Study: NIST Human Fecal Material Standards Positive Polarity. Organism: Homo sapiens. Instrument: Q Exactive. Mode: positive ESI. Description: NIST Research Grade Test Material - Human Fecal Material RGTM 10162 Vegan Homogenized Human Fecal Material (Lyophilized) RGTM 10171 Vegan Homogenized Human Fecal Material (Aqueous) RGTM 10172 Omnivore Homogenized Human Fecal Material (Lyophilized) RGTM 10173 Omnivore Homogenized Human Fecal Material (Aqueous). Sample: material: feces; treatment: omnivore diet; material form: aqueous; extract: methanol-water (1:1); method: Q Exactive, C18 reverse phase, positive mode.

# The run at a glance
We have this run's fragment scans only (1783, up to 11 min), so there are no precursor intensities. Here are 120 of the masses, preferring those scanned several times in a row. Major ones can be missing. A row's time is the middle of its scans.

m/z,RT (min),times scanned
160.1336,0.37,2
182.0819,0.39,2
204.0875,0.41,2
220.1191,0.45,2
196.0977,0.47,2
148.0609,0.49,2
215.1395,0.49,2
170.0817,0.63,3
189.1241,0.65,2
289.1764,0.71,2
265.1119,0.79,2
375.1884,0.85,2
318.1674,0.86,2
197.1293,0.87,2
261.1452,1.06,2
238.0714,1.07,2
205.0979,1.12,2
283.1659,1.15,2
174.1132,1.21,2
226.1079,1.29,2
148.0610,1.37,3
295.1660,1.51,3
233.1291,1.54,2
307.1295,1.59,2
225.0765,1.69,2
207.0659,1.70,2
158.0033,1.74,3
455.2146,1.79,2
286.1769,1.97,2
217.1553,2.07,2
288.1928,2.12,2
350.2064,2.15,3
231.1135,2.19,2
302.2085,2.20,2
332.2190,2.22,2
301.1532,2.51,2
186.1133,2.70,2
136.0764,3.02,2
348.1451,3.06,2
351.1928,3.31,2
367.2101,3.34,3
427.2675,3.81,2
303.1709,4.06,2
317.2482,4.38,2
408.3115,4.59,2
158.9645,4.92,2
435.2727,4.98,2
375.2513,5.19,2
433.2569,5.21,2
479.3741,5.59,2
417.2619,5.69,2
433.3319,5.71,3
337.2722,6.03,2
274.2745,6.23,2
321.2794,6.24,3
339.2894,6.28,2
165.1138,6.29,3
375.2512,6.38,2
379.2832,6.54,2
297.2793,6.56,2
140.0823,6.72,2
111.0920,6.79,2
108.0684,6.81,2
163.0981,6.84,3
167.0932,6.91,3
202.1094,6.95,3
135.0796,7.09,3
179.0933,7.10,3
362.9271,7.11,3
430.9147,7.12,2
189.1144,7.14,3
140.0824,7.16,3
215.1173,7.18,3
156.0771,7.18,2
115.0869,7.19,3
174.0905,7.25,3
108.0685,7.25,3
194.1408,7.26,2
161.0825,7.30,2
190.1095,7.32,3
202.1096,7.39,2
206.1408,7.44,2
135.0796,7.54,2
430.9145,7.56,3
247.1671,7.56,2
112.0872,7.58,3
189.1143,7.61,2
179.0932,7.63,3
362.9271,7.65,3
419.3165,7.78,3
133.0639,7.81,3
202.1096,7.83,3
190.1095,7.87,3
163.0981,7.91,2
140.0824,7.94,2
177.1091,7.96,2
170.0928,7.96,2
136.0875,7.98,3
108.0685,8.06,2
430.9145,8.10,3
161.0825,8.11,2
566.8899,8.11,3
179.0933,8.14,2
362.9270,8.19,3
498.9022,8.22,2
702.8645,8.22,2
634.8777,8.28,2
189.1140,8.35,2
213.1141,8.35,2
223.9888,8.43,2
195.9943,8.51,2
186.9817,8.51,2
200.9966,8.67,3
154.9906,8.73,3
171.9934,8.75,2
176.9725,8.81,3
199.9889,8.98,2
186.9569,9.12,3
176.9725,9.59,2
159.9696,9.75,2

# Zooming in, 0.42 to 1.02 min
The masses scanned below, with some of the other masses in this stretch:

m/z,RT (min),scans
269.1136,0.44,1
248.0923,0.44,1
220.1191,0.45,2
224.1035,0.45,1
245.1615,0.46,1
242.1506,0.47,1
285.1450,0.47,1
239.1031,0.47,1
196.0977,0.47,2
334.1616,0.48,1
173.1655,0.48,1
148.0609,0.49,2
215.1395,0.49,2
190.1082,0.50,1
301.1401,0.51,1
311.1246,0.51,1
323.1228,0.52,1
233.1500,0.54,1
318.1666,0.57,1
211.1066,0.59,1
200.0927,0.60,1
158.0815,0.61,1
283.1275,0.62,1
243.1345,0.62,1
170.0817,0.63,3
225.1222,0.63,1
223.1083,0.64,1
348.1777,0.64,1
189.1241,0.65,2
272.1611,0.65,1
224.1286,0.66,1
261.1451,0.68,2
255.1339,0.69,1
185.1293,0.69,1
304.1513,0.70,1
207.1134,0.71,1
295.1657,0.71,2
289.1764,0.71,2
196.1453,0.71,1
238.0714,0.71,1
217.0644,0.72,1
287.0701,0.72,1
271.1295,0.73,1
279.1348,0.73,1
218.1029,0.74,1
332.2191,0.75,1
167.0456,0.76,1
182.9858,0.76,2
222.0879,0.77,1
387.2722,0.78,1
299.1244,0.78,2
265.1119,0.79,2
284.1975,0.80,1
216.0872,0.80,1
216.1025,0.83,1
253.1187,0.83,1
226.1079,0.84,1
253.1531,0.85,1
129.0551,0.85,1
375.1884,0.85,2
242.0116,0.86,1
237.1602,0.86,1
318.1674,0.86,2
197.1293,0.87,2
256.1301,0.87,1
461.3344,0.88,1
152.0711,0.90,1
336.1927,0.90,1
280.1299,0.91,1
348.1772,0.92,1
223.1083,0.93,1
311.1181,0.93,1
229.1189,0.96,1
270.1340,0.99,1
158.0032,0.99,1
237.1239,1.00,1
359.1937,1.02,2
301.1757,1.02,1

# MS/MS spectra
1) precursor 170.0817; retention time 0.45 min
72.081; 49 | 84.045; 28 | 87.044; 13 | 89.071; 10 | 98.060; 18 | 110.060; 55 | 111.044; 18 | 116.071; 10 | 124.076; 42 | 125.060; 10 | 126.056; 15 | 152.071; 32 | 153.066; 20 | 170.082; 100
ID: Assigned ions: 124.076 C7H10NO+, 110.060 C6H8NO+, 72.081 C4H10N+. The ion is C8H12NO3+.

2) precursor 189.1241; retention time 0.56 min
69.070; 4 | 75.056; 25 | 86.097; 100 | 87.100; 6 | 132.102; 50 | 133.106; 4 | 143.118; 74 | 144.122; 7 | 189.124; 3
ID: Likely formula C8H16N2O3 ([M+H]+, ion C8H17N2O3+). Likely class: Carboxylic acids and derivatives.
Candidates for C8H16N2O3 [M+H]+, with the chance of each: Gly-Ile, CCC(C)C(NC(=O)CN)C(=O)O: 0.15; Gly-Leu, CC(C)CC(NC(=O)CN)C(=O)O: 0.12; none of these: 0.73

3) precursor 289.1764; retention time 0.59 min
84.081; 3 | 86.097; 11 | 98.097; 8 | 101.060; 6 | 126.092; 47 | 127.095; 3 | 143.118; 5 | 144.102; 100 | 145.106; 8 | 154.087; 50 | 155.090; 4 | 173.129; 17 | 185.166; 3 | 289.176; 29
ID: Fragments: 173.129 C8H17N2O2+, 154.087 C8H12NO2+, 144.102 C7H14NO2+, 126.092 C7H12NO+. Likely formula C13H24N2O5 ([M+H]+, ion C13H25N2O5+). Likely class: Carboxylic acids and derivatives.

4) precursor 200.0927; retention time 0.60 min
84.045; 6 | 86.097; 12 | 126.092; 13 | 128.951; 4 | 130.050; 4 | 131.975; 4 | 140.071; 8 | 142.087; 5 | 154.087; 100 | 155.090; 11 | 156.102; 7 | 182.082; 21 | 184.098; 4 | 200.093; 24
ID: Peaks explained: 182.082 C9H12NO3+, 154.087 C8H12NO2+, 126.092 C7H12NO+, 86.097 C5H12N+. Best ion formula, uncertain: C9H14NO4+.

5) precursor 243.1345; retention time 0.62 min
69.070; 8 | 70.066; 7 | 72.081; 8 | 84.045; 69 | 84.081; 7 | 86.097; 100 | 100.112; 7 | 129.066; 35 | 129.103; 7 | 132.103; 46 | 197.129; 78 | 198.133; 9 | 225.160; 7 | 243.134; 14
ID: Peaks explained: 197.129 C10H17N2O2+, 132.103 C6H14NO2+, 86.097 C5H12N+, 84.045 C4H6NO+. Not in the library, but it fragments like Pyroglutamylvaline (CC(C)C(NC(=O)C1CCC(=O)N1)C(=O)O) offset by +14.0157 = +CH2. Likely C11H18N2O4, observed as [M+H]+. Suggests one more CH2 (methylated form or homolog). The scaffold is a hypothesis.

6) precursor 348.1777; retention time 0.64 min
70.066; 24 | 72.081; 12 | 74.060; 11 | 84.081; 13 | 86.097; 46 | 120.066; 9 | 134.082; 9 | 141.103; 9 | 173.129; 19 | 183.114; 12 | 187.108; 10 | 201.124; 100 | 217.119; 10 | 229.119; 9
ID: Fragments: 201.124 C9H17N2O3+, 86.097 C5H12N+, 70.066 C4H8N+. Likely formula C14H25N3O7 ([M+H]+, ion C14H26N3O7+). Likely class: Polypeptides.
Candidates for C14H25N3O7 [M+H]+, with the chance of each: Asp-Leu-Thr, CC(C)CC(NC(=O)C(N)CC(=O)O)C(=O)NC(C(=O)O)C(C)O: 0.13; Asp-Ile-Thr, CCC(C)C(NC(=O)C(N)CC(=O)O)C(=O)NC(C(=O)O)C(C)O: 0.07; none of these: 0.80

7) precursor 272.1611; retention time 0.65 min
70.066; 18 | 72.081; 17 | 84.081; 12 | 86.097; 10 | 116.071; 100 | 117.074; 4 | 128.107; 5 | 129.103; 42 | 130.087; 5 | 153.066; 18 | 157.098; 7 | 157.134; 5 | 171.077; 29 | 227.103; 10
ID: Assigned product ions: 171.077 C7H11N2O3+, 129.103 C6H13N2O+, 116.071 C5H10NO2+. Likely formula C12H21N3O4 ([M+H]+, ion C12H22N3O4+). Likely class: Carboxylic acids and derivatives.
Candidates for C12H21N3O4 [M+H]+, with the chance of each: Gly-Val-Pro, CC(C)C(NC(=O)CN)C(=O)N1CCCC1C(=O)O: 0.13; CCC(C)C(NC(N)=O)C(=O)N1CCCC1C(=O)O (in silico): 0.04; none of these: 0.83

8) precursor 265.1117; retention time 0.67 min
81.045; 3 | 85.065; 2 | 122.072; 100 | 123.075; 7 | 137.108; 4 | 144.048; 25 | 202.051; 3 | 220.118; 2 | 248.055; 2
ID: Fragment formulas: 144.048 C6H10NOS+, 137.108 C8H13N2+, 122.072 C6H8N3+. The ion is C12H17N4OS+. Likely class: Diazines.

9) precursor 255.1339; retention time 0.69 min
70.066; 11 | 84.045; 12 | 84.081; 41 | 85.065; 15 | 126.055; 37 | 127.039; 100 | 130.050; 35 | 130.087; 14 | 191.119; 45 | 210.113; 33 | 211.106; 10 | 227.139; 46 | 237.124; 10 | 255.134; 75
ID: Fragments: 227.139 C11H19N2O3+, 191.119 C11H15N2O+, 130.050 C5H8NO3+, 127.039 C6H7O3+, 126.055 C6H8NO2+, 84.081 C5H10N+. The ion is C12H19N2O4+. Likely class: Carboxylic acids and derivatives.

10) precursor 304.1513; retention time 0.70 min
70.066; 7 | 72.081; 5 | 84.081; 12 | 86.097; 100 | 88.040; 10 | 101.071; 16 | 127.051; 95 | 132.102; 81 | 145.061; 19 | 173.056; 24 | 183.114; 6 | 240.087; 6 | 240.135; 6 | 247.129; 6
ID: Assigned ions: 173.056 C6H9N2O4+, 145.061 C5H9N2O3+, 132.102 C6H14NO2+, 127.051 C5H7N2O2+, 101.071 C4H9N2O+, 86.097 C5H12N+. Likely formula C12H21N3O6 ([M+H]+, ion C12H22N3O6+).
Candidates for C12H21N3O6 [M+H]+, with the chance of each: Gly-Asp-Leu, CC(C)CC(NC(=O)C(CC(=O)O)NC(=O)CN)C(=O)O: 0.11; Gly-Asp-Ile, CCC(C)C(NC(=O)C(CC(=O)O)NC(=O)CN)C(=O)O: 0.11; none of these: 0.78

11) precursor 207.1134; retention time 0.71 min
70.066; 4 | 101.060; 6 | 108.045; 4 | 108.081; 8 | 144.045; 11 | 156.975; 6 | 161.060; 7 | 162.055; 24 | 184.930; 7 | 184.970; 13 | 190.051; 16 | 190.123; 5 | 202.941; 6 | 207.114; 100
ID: Assigned ions: 162.055 C9H8NO2+, 144.045 C9H6NO+, 108.081 C7H10N+. The ion is C11H15N2O2+.

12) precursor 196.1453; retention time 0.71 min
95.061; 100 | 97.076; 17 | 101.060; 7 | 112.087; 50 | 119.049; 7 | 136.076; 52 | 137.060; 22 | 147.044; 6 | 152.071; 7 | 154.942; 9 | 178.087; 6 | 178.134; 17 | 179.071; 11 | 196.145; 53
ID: Fragment formulas: 178.134 C10H16N3+, 136.076 C8H10NO+, 112.087 C5H10N3+, 97.076 C5H9N2+, 95.061 C5H7N2+. Likely formula C10H17N3O ([M+H]+, ion C10H18N3O+). Likely class: Fatty Acyls.

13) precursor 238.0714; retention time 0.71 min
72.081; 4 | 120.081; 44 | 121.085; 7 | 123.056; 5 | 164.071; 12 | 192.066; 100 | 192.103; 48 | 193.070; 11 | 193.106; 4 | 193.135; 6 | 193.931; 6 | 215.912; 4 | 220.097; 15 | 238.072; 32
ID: Peaks explained: 192.066 C10H10NO3+, 164.071 C9H10NO2+, 120.081 C8H10N+. Likely formula C11H11NO5 ([M+H]+, ion C11H12NO5+).

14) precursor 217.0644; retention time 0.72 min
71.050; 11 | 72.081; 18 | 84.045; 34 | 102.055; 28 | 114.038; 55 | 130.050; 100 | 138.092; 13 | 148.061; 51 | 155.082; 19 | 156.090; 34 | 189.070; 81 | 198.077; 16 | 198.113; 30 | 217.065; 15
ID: Peaks explained: 189.070 C7H13N2O2S+, 130.050 C5H8NO3+, 114.038 C5H8NS+, 84.045 C4H6NO+. Best ion formula, uncertain: C8H13N2O3S+.

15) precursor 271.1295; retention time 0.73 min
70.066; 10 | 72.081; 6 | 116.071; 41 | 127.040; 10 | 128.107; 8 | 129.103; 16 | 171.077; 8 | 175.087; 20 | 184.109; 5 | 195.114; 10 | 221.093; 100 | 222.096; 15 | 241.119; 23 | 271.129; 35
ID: Fragments: 241.119 C11H17N2O4+, 221.093 C11H13N2O3+, 175.087 C10H11N2O+, 116.071 C5H10NO2+. Likely formula C12H18N2O5 ([M+H]+, ion C12H19N2O5+).

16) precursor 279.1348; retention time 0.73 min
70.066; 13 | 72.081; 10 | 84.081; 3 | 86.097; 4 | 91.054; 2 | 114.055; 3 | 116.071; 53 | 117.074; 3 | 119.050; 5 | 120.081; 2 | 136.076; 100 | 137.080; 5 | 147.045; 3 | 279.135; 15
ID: Fragment formulas: 136.076 C8H10NO+, 119.050 C8H7O+, 116.071 C5H10NO2+, 86.097 C5H12N+, 72.081 C4H10N+, 70.066 C4H8N+. [M+H]+, C14H18N2O4, NC(Cc1ccc(O)cc1)C(=O)N1CCCC1C(=O)O, tyrosyl-proline [level 2]. (Organic acids and derivatives > Carboxylic acids and derivatives)

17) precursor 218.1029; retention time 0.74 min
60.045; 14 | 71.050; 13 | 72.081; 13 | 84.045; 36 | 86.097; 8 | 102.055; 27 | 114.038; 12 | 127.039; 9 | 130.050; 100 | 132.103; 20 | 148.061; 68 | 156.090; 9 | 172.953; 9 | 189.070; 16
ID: Fragment formulas: 148.061 C5H10NO4+, 132.103 C6H14NO2+, 130.050 C5H8NO3+, 102.055 C4H8NO2+, 84.045 C4H6NO+, 60.045 C2H6NO+. Likely formula C9H15NO5 ([M+H]+, ion C9H16NO5+). Likely class: Carboxylic acids and derivatives.
Candidates for C9H15NO5 [M+H]+, with the chance of each: 2-(butanoylamino)pentanedioic acid, CCCC(=O)NC(CCC(=O)O)C(=O)O: 0.41; none of these: 0.59

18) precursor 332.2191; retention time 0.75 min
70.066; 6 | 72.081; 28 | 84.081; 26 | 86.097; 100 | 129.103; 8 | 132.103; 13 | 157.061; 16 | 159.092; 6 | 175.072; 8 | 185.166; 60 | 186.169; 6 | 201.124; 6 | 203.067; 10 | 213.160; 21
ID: Peaks explained: 185.166 C10H21N2O+, 86.097 C5H12N+. Likely formula C15H29N3O5 ([M+H]+, ion C15H30N3O5+).
Candidates for C15H29N3O5 [M+H]+, with the chance of each: Leu-Val-Thr, CC(C)CC(N)C(=O)NC(C(=O)NC(C(=O)O)C(C)O)C(C)C: 0.08; Ile-Val-Thr, CCC(C)C(N)C(=O)NC(C(=O)NC(C(=O)O)C(C)O)C(C)C: 0.03; none of these: 0.89

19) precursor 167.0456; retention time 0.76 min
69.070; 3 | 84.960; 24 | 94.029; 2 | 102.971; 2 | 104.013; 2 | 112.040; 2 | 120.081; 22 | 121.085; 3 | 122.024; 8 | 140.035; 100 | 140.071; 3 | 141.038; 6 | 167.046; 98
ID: Peaks explained: 140.035 C6H6NO3+, 122.024 C6H4NO2+. Likely formula C7H6N2O3 ([M+H]+, ion C7H7N2O3+). Likely class: Pyridines and derivatives.
Candidates for C7H6N2O3 [M+H]+, with the chance of each: 6-carbamoylpyridine-2-carboxylic acid, NC(=O)c1cccc(C(=O)O)n1: 0.12; 2-carbamoylpyridine-4-carboxylic acid, NC(=O)c1cc(C(=O)O)ccn1: 0.08; none of these: 0.80

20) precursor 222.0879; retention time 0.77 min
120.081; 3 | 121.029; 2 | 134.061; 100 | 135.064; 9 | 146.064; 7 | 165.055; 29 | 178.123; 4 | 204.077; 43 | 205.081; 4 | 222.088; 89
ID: Fragment formulas: 204.077 C10H10N3O2+, 165.055 C9H9O3+, 134.061 C8H8NO+. The ion is C10H12N3O3+.
Candidates for C10H11N3O3 [M+H]+, with the chance of each: phorbatopsin B, NC1=NC(=O)C(C(O)c2ccc(O)cc2)N1: 0.17; CN1C(=Cc2ccc(CO)o2)C(=O)N=C1N (in silico): 0.03; none of these: 0.80

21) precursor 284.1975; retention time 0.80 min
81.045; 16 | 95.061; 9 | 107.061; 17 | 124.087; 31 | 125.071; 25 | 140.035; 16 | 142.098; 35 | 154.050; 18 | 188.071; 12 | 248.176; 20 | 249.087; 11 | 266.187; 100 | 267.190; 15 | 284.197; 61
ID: Fragments: 266.187 C14H24N3O2+, 142.098 C6H12N3O+, 124.087 C6H10N3+. Likely formula C14H25N3O3 ([M+H]+, ion C14H26N3O3+).
Candidates for C14H25N3O3 [M+H]+, with the chance of each: CCCCCC(O)CC(=O)NC(CO)Cc1cnc[nH]1 (in silico): 0.06; O=C(CCCCCCCO)NC(CO)Cc1cnc[nH]1 (in silico): 0.03; CCC(O)CCCCC(=O)NC(CO)Cc1cnc[nH]1 (in silico): 0.03; none of these: 0.88

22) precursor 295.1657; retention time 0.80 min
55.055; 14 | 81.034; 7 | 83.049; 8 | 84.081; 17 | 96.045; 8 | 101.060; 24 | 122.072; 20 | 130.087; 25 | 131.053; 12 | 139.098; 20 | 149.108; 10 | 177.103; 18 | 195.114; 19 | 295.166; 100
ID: Neutral losses: C6H10O4 to 149.108. Fragments: 195.114 C10H15N2O2+, 177.103 C10H13N2O+, 130.087 C6H12NO2+, 101.060 C5H9O2+. Best ion formula, uncertain: C15H23N2O4+.

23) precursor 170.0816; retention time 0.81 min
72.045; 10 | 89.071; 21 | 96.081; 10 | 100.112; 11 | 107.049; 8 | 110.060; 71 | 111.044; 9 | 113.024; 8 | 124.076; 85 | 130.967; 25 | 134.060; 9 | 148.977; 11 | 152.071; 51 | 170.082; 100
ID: Peaks explained: 152.071 C8H10NO2+, 124.076 C7H10NO+, 110.060 C6H8NO+. The ion is C8H12NO3+. May be an in-source fragment.

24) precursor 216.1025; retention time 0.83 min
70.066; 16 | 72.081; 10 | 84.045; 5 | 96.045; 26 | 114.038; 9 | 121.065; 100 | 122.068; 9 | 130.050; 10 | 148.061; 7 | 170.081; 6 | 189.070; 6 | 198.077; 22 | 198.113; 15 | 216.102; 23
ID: Fragment formulas: 121.065 C8H9O+, 96.045 C5H6NO+, 84.045 C4H6NO+, 70.066 C4H8N+. The ion is C13H14NO2+.

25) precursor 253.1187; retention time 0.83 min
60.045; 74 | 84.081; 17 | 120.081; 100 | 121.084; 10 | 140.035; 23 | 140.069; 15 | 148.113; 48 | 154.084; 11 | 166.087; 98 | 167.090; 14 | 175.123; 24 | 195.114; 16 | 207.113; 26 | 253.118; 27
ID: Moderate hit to Ser-phe, NC(CO)C(=O)NC(Cc1ccccc1)C(=O)O; C12H16N2O4 as [M+H]+. The formula is firmer than the structure. Compound class: Organic acids and derivatives / Carboxylic acids and derivatives.

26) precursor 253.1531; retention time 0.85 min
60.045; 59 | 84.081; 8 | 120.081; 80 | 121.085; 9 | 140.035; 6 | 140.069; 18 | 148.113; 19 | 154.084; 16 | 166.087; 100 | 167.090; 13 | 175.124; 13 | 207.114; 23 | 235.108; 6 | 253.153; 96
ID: Assigned ions: 166.087 C9H12NO2+, 120.081 C8H10N+. Likely formula C11H22N2O3 ([M+Na]+, ion C11H22N2NaO3+). Likely class: Carboxylic acids and derivatives.
Candidates for C11H22N2O3 [M+Na]+, with the chance of each: ValylIsoleucine, CCC(C)C(NC(=O)C(N)C(C)C)C(=O)O: 0.05; Valylleucine, CC(C)CC(NC(=O)C(N)C(C)C)C(=O)O: 0.04; H-Ile-Val-OH, CCC(C)C(N)C(=O)NC(C(=O)O)C(C)C: 0.03; Leucylvaline, CC(C)CC(N)C(=O)NC(C(=O)O)C(C)C: 0.03; none of these: 0.85

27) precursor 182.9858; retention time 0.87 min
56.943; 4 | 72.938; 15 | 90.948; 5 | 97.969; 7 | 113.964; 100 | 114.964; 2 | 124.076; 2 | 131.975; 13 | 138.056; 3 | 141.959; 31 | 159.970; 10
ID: Likely inorganic or metal-containing ion.

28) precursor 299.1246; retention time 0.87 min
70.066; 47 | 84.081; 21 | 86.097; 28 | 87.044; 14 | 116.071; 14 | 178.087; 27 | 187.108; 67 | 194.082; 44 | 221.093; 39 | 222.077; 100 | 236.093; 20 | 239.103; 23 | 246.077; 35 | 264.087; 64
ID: Neutral losses: H2O + NH3 to 264.087, C2H4O2 to 239.103. Fragments: 222.077 C11H12NO4+, 187.108 C8H15N2O3+. Best ion formula, uncertain: C13H19N2O6+.
Candidates for C13H15NO6 [M+NH4]+, with the chance of each: O=C(O)CCc1cc(O)c2n(c1=O)C(C(=O)O)CCC2: 0.16; none of these: 0.84

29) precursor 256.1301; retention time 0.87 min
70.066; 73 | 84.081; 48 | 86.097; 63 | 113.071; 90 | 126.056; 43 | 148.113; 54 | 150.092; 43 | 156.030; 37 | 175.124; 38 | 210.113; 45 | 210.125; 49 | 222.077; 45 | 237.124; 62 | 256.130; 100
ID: Fragment formulas: 148.113 C10H14N+, 113.071 C5H9N2O+, 86.097 C5H12N+, 70.066 C4H8N+. Likely formula C11H17N3O4 ([M+H]+, ion C11H18N3O4+).

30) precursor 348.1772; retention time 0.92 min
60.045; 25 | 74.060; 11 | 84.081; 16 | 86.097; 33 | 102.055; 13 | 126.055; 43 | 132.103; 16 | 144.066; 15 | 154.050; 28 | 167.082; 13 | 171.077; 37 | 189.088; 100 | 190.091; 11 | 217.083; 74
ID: Assigned product ions: 217.083 C8H13N2O5+, 189.088 C7H13N2O4+, 171.077 C7H11N2O3+, 154.050 C7H8NO3+, 126.055 C6H8NO2+, 86.097 C5H12N+. Likely formula C14H25N3O7 ([M+H]+, ion C14H26N3O7+).
Candidates for C14H25N3O7 [M+H]+, with the chance of each: Ser-Glu-Leu, CC(C)CC(NC(=O)C(CCC(=O)O)NC(=O)C(N)CO)C(=O)O: 0.24; Ser-Glu-Ile, CCC(C)C(NC(=O)C(CCC(=O)O)NC(=O)C(N)CO)C(=O)O: 0.07; none of these: 0.69

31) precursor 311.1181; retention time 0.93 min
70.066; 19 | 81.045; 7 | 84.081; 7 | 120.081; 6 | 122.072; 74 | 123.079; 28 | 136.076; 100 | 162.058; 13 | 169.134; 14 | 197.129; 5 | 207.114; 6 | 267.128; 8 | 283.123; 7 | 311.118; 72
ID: Best ion formula, uncertain: C13H19N4O3S+.

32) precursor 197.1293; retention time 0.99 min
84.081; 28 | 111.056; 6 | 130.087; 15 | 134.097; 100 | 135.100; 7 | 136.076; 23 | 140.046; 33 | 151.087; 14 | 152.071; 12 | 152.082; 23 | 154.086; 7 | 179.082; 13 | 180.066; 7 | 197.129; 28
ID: Neutral losses: C2H7N to 152.071, C2H6O to 151.087. Fragment formulas: 136.076 C8H10NO+, 134.097 C9H12N+, 84.081 C5H10N+. Likely formula C10H16N2O2 ([M+H]+, ion C10H17N2O2+). Likely class: Carboxylic acids and derivatives.
Candidates for C10H16N2O2 [M+H]+, with the chance of each: alpha-Amino-1H-pyrrole-1-hexanoic acid, NC(CCCCn1cccc1)C(=O)O: 0.43; none of these: 0.57

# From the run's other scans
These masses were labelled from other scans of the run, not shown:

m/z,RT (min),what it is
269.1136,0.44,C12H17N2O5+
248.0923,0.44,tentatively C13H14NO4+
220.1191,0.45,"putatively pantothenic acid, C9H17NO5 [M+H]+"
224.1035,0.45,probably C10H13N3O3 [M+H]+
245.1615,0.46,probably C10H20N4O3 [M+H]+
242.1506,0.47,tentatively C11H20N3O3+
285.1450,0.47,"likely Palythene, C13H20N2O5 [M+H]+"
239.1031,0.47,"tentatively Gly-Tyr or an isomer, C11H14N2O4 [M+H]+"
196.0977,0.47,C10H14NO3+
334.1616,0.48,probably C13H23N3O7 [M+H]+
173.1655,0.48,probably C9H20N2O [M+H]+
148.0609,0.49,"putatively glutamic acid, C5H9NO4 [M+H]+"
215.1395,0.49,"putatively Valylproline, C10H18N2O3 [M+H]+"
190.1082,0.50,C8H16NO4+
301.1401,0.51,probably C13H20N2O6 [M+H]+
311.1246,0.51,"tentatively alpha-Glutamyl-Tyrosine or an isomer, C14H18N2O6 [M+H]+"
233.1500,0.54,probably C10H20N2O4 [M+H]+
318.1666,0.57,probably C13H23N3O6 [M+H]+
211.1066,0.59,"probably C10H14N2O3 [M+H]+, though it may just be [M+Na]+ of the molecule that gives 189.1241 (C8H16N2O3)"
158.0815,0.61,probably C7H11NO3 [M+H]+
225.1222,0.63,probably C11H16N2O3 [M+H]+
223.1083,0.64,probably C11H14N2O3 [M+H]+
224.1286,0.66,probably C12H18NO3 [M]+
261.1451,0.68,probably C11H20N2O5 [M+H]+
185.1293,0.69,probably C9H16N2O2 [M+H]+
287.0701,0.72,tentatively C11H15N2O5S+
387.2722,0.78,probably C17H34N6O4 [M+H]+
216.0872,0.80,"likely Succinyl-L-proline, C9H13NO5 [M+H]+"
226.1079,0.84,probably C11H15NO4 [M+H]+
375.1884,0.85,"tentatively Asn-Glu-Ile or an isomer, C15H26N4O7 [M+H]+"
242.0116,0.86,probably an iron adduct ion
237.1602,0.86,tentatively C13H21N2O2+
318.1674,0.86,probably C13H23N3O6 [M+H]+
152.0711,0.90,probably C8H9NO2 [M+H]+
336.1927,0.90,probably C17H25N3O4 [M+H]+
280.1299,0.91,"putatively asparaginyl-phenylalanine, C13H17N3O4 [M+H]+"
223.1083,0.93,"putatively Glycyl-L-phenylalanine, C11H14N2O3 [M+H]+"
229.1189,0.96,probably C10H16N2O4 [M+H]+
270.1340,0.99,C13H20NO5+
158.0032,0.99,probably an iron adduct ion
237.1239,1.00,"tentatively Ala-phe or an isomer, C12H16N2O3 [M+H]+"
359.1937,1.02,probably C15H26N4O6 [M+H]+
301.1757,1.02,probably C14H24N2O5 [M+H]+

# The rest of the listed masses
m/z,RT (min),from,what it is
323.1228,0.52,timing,probably [M+Na]+ of the molecule that gives 301.1401 (C13H20N2O6)
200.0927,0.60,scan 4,tentatively C9H14NO4+
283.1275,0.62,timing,probably [M+Na]+ of the molecule that gives 261.1451 (C11H20N2O5)
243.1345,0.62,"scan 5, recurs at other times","probably C11H18N2O4 [M+H]+ (perhaps background, or a peak's tail)"
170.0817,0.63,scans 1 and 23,C8H12NO3+
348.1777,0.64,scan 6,probably C14H25N3O7 [M+H]+
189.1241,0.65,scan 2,probably C8H16N2O3 [M+H]+
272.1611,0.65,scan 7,probably C12H21N3O4 [M+H]+
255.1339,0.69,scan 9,C12H19N2O4+
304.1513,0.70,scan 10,probably C12H21N3O6 [M+H]+
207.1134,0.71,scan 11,C11H15N2O2+
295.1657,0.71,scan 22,tentatively C15H23N2O4+
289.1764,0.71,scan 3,probably C13H24N2O5 [M+H]+
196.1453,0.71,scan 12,probably C10H17N3O [M+H]+
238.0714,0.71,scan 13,probably C11H11NO5 [M+H]+
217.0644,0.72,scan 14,tentatively C8H13N2O3S+
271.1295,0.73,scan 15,probably C12H18N2O5 [M+H]+
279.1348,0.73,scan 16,"putatively tyrosyl-proline, C14H18N2O4 [M+H]+"
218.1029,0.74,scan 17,probably C9H15NO5 [M+H]+
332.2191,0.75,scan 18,probably C15H29N3O5 [M+H]+
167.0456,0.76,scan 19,probably C7H6N2O3 [M+H]+
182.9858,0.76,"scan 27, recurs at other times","probably an inorganic or metal-containing ion (perhaps background, or a peak's tail)"
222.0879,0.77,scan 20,C10H12N3O3+
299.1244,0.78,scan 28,tentatively C13H19N2O6+
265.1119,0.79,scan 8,C12H17N4OS+
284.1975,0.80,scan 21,probably C14H25N3O3 [M+H]+
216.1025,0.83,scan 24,C13H14NO2+
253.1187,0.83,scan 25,"tentatively Ser-phe or an isomer, C12H16N2O4 [M+H]+"
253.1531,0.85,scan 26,probably C11H22N2O3 [M+Na]+
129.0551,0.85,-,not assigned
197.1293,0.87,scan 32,probably C10H16N2O2 [M+H]+
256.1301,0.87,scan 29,probably C11H17N3O4 [M+H]+
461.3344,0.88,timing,probably [2M+H]+ of the molecule that gives 253.1531 (C11H22N2O3)
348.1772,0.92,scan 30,probably C14H25N3O7 [M+H]+
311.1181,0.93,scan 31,tentatively C13H19N4O3S+

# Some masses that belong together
- At 0.51 min, 2 masses probably come from one molecule, C13H20N2O6: 301.1401 [M+H]+ and 323.1228 [M+Na]+.
- At 0.68 min, 2 masses probably come from one molecule, C11H20N2O5: 261.1451 [M+H]+ and 283.1275 [M+Na]+.
- At 0.85 min, 2 masses probably come from one molecule, C11H22N2O3: 253.1531 [M+Na]+ and 461.3344 [2M+H]+.